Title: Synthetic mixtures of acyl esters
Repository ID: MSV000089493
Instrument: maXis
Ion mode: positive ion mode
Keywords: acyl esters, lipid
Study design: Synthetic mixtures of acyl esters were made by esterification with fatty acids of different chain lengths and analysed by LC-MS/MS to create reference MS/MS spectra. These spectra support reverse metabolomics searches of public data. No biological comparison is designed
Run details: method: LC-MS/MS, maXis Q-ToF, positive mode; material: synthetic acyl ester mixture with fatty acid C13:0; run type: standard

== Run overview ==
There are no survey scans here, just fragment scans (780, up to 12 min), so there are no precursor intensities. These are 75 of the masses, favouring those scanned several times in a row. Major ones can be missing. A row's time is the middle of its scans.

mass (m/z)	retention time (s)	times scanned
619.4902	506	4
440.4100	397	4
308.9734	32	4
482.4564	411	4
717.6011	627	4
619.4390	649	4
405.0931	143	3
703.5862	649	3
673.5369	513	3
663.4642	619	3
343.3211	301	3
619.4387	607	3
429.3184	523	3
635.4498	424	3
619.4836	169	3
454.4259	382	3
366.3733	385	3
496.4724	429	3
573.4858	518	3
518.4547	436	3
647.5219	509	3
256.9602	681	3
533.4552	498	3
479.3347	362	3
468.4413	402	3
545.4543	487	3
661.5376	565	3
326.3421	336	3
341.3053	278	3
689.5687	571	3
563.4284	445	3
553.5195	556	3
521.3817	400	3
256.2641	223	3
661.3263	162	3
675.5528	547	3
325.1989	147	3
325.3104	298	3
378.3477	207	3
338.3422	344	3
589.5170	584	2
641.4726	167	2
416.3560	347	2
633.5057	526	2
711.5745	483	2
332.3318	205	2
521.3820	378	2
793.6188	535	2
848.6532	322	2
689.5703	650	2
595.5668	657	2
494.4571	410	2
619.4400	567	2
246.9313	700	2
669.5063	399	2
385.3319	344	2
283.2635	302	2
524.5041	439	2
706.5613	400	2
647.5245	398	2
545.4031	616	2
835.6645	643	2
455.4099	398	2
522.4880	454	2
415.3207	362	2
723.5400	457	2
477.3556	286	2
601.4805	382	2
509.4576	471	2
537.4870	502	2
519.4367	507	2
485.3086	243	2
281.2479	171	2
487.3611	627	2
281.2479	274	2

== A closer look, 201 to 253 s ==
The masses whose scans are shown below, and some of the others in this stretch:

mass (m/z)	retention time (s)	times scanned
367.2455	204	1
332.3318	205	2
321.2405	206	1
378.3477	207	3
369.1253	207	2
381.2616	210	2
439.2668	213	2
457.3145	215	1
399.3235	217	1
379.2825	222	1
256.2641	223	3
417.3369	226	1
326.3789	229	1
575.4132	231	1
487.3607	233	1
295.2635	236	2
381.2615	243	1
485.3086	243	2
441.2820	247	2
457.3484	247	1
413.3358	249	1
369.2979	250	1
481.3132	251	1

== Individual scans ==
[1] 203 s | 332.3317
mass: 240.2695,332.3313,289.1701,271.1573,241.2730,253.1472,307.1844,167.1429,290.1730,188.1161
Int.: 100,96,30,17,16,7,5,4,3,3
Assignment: Composition C23H42N+; not identified further.

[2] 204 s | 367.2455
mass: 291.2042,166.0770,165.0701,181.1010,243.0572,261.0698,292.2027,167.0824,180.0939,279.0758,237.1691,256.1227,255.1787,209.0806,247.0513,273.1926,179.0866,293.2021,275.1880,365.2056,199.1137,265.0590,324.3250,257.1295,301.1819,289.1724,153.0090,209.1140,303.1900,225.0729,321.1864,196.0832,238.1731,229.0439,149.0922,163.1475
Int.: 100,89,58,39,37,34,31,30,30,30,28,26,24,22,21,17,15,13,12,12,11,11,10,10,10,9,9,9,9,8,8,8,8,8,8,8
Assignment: By mass alone: 165.0701 C13H9+, 149.0922 C5H13N2O3+. No confident formula. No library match.

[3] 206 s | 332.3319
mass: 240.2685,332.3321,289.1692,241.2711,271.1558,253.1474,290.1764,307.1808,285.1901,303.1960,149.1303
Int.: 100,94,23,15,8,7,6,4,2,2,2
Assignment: [M]+ of C23H42N; a weak lead is Benzyl-dimethyl-tetradecylammonium, CCCCCCCCCCCCCC[N+](C)(C)Cc1ccccc1 or something close to it.
Peak formulas, by exact mass:
- m/z 240.2685 C16H34N+ loss of C7H8
- m/z 332.3321 C23H42N+ precursor

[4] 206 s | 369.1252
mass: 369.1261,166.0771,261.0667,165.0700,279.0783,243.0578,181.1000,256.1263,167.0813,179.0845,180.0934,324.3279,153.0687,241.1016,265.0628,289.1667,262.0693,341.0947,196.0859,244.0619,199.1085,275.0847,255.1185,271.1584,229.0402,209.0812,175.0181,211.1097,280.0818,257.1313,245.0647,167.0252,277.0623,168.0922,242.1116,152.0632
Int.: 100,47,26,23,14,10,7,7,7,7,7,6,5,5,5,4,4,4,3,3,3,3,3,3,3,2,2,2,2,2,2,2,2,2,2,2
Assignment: Ion C21H22O4P+, likely [M+H]+ of C21H21O4P; structure open. Class: Organic phosphoric acids and derivatives.
Peak formulas, by exact mass:
- m/z 165.0700 C13H9+
- m/z 166.0771 C13H10+•
- m/z 179.0845 C14H11+ loss of C7H11O4P
- m/z 180.0934 C14H12+•
- m/z 241.1016 C19H13+
- m/z 261.0667 C14H14O3P+ loss of C7H8O
- m/z 265.0628 C13H14O4P+ loss of C8H8
- m/z 279.0783 C14H16O4P+ loss of C7H6
- m/z 369.1261 C21H22O4P+ precursor
Structure candidates for C21H21O4P [M+H]+, most likely first:
- 0.21 Tri-o-tolyl phosphate, Cc1ccccc1OP(=O)(Oc1ccccc1C)Oc1ccccc1C
- 0.15 Tris(4-methylphenyl) phosphate, Cc1ccc(OP(=O)(Oc2ccc(C)cc2)Oc2ccc(C)cc2)cc1
- 0.11 Tri-m-Tolyl Phosphate, Cc1cccc(OP(=O)(Oc2cccc(C)c2)Oc2cccc(C)c2)c1
- 0.03 Cc1ccc(OP(=O)(Oc2cccc(C)c2)Oc2cccc(C)c2)cc1
- 0.50 not listed

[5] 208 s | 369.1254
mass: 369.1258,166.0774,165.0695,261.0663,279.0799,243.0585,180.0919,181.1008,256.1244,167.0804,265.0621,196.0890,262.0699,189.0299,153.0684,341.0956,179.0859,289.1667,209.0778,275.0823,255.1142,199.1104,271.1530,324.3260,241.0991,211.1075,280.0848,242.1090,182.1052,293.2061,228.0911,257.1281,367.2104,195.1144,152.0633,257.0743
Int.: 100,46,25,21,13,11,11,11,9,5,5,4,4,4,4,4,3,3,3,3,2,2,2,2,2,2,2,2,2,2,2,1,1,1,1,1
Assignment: Ion C21H22O4P+, likely [M+H]+ of C21H21O4P; structure open.
Peak formulas, by exact mass:
- m/z 153.0684 C5H14O3P+
- m/z 165.0695 C13H9+
- m/z 166.0774 C13H10+•
- m/z 179.0859 C14H11+ loss of C7H11O4P
- m/z 181.1008 C14H13+ loss of C7H9O4P
- m/z 256.1244 C20H16+•
- m/z 265.0621 C13H14O4P+ loss of C8H8
- m/z 275.0823 C15H16O3P+ loss of C6H6O
- m/z 279.0799 C21H11O+
- m/z 369.1258 C21H22O4P+ precursor
Structure candidates for C21H21O4P [M+H]+, most likely first:
- 0.21 Tri-o-tolyl phosphate, Cc1ccccc1OP(=O)(Oc1ccccc1C)Oc1ccccc1C
- 0.15 Tris(4-methylphenyl) phosphate, Cc1ccc(OP(=O)(Oc2ccc(C)cc2)Oc2ccc(C)cc2)cc1
- 0.11 Tri-m-Tolyl Phosphate, Cc1cccc(OP(=O)(Oc2cccc(C)c2)Oc2cccc(C)c2)c1
- 0.03 Cc1ccc(OP(=O)(Oc2cccc(C)c2)Oc2cccc(C)c2)cc1
- 0.50 not listed

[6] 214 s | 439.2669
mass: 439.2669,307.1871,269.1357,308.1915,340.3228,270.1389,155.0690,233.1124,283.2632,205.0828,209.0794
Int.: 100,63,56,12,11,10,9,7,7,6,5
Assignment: Ion C22H40NaO7+, likely [M+Na]+ of C22H40O7; structure open.
Peak formulas, by exact mass:
- m/z 205.0828 C10H14NaO3+
- m/z 269.1357 C12H22NaO5+ loss of C10H18O2
- m/z 283.2632 C18H35O2+ loss of C4H5NaO5
- m/z 307.1871 C16H28NaO4+ loss of C6H12O3
- m/z 439.2669 C22H40NaO7+ precursor

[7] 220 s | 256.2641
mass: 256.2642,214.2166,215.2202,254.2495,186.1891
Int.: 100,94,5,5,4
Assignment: Tentative composition C16H34NO+.
Peak formulas, by exact mass:
- m/z 214.2166 C13H28NO+ loss of C3H6
- m/z 256.2642 C16H34NO+ precursor
Structure candidates for C16H33NO [M+H]+, most likely first:
- 0.22 N-propan-2-yltridecanamide, CCCCCCCCCCCCC(=O)NC(C)C
- 0.07 11-methyl-N-propan-2-yldodecanamide, CC(C)CCCCCCCCCC(=O)NC(C)C
- 0.06 10-methyl-N-propan-2-yldodecanamide, CCC(C)CCCCCCCCC(=O)NC(C)C
- 0.65 not listed

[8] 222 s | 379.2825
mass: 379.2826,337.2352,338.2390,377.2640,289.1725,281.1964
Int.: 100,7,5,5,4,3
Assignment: Tentative composition C21H40NaO4+.

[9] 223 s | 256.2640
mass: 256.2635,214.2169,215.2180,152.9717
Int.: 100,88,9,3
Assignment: Ion C16H34NO+, likely [M+H]+ of C16H33NO; structure open.
Peak formulas, by exact mass:
- m/z 214.2169 C13H28NO+ loss of C3H6
- m/z 256.2635 C16H34NO+ precursor
Structure candidates for C16H33NO [M+H]+, most likely first:
- 0.11 N-propan-2-yltridecanamide, CCCCCCCCCCCCC(=O)NC(C)C
- 0.06 10-methyl-N-propan-2-yldodecanamide, CCC(C)CCCCCCCCC(=O)NC(C)C
- 0.04 11-methyl-N-propan-2-yldodecanamide, CC(C)CCCCCCCCCC(=O)NC(C)C
- 0.79 not listed

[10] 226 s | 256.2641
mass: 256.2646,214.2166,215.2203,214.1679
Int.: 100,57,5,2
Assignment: Composition C16H34NO+; not identified further.
Peak formulas, by exact mass:
- m/z 214.2166 C13H28NO+ loss of C3H6
- m/z 256.2646 C16H34NO+ precursor
Structure candidates for C16H33NO [M+H]+, most likely first:
- 0.21 N-propan-2-yltridecanamide, CCCCCCCCCCCCC(=O)NC(C)C
- 0.07 10-methyl-N-propan-2-yldodecanamide, CCC(C)CCCCCCCCC(=O)NC(C)C
- 0.06 11-methyl-N-propan-2-yldodecanamide, CC(C)CCCCCCCCCC(=O)NC(C)C
- 0.03 N-propyltridecanamide, CCCCCCCCCCCCC(=O)NCCC
- 0.63 not listed

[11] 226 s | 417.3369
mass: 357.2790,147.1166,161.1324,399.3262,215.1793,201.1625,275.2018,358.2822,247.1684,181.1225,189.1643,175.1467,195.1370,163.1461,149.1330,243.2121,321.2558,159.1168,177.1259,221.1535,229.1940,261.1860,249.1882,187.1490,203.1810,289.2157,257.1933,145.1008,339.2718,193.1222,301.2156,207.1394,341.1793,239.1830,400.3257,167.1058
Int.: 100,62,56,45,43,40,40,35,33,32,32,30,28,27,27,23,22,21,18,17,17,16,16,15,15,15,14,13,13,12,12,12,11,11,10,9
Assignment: Composition C27H45O3+; not identified further. Class: Steroids and steroid derivatives.
Peak formulas, by exact mass:
- m/z 145.1008 C11H13+
- m/z 147.1166 C11H15+
- m/z 149.1330 C11H17+
- m/z 159.1168 C12H15+
- m/z 161.1324 C12H17+
- m/z 167.1058 C10H15O2+
- m/z 181.1225 C11H17O2+
- m/z 187.1490 C14H19+
- m/z 189.1643 C14H21+
- m/z 193.1222 C12H17O2+
- m/z 195.1370 C12H19O2+
- m/z 215.1793 C16H23+
- m/z 221.1535 C14H21O2+ loss of C13H24O
- m/z 229.1940 C17H25+ loss of C10H20O3
- m/z 247.1684 C16H23O2+ loss of C11H22O
- m/z 289.2157 C19H29O2+ loss of C8H16O
- m/z 301.2156 C20H29O2+ loss of C7H16O
- m/z 357.2790 C24H37O2+ loss of C3H8O
- m/z 399.3262 C27H43O2+ loss of H2O
Structure candidates for C27H46O4 [M+H-H2O]+, most likely first:
- 0.12 CC(C)OC(=O)CCC(C)C1CCC2C3CC(O)C4CC(O)CCC4(C)C3CCC12C (in silico)
- 0.12 CC(C)OC(=O)CCC(C)C1CCC2C3C(O)CC4CC(O)CCC4(C)C3CCC12C
- 0.06 CC(C)OC1CC2CC(O)CCC2(C)C2CCC3(C)C(C(C)CCC(=O)O)CCC3C12
- 0.70 not listed

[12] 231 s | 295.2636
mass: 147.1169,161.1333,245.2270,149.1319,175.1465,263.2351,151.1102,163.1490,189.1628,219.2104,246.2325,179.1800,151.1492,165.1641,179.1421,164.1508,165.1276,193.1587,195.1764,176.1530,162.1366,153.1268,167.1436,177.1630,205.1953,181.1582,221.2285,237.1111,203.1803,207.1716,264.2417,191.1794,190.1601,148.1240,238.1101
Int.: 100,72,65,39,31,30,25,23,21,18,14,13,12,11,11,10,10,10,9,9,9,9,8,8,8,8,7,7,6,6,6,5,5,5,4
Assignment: Ion C19H35O2+, likely [M+H]+ of C19H34O2; structure open. Class: Fatty Acyls.
Peak formulas, by exact mass:
- m/z 147.1169 C11H15+
- m/z 149.1319 C11H17+ loss of C8H18O2
- m/z 153.1268 C10H17O+ loss of C9H18O
- m/z 161.1333 C12H17+
- m/z 163.1490 C12H19+ loss of C7H16O2
- m/z 165.1276 C11H17O+ loss of C8H18O
- m/z 165.1641 C12H21+ loss of C7H14O2
- m/z 167.1436 C11H19O+ loss of C8H16O
- m/z 177.1630 C13H21+ loss of C6H14O2
- m/z 179.1421 C12H19O+ loss of C7H16O
- m/z 179.1800 C13H23+ loss of C6H12O2
- m/z 181.1582 C12H21O+ loss of C7H14O
- m/z 191.1794 C14H23+ loss of C5H12O2
- m/z 193.1587 C13H21O+ loss of C6H14O
- m/z 205.1953 C15H25+ loss of C4H10O2
- m/z 219.2104 C16H27+ loss of C3H8O2
- m/z 245.2270 C18H29+

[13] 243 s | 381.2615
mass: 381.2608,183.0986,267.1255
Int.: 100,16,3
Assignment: Tentative composition C20H38NaO5+. This scan alone may not settle the call.
Peak formulas, by exact mass:
- m/z 183.0986 C8H16NaO3+ loss of C12H22O2
- m/z 381.2608 C20H38NaO5+ precursor

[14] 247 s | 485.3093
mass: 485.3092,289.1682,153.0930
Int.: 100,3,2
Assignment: Tentative composition C24H46NaO8+. Another ion of the same compound would help confirm this.

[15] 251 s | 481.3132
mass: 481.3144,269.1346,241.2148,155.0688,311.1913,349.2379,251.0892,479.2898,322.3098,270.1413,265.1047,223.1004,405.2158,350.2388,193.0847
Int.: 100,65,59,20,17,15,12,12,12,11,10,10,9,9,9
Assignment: Tentative composition C25H46NaO7+. This scan alone may not settle the call.

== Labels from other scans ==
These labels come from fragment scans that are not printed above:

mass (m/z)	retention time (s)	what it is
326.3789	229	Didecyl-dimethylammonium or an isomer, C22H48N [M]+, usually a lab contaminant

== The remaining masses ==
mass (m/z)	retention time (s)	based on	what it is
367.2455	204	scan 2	unknown
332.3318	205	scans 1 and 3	tentatively Benzyl-dimethyl-tetradecylammonium or an isomer, C23H42N [M]+, usually a lab contaminant
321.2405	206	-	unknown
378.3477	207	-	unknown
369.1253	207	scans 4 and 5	probably C21H21O4P [M+H]+
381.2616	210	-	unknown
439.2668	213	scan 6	probably C22H40O7 [M+Na]+
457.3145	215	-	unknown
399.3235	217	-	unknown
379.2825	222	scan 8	tentatively C21H40NaO4+
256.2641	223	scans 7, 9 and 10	probably C16H33NO [M+H]+
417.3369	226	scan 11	C27H45O3+
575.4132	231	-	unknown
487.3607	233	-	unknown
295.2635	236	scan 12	probably C19H34O2 [M+H]+
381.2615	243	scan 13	tentatively C20H38NaO5+
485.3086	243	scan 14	tentatively C24H46NaO8+
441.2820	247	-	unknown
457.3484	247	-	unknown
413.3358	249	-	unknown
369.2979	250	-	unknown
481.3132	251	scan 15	tentatively C25H46NaO7+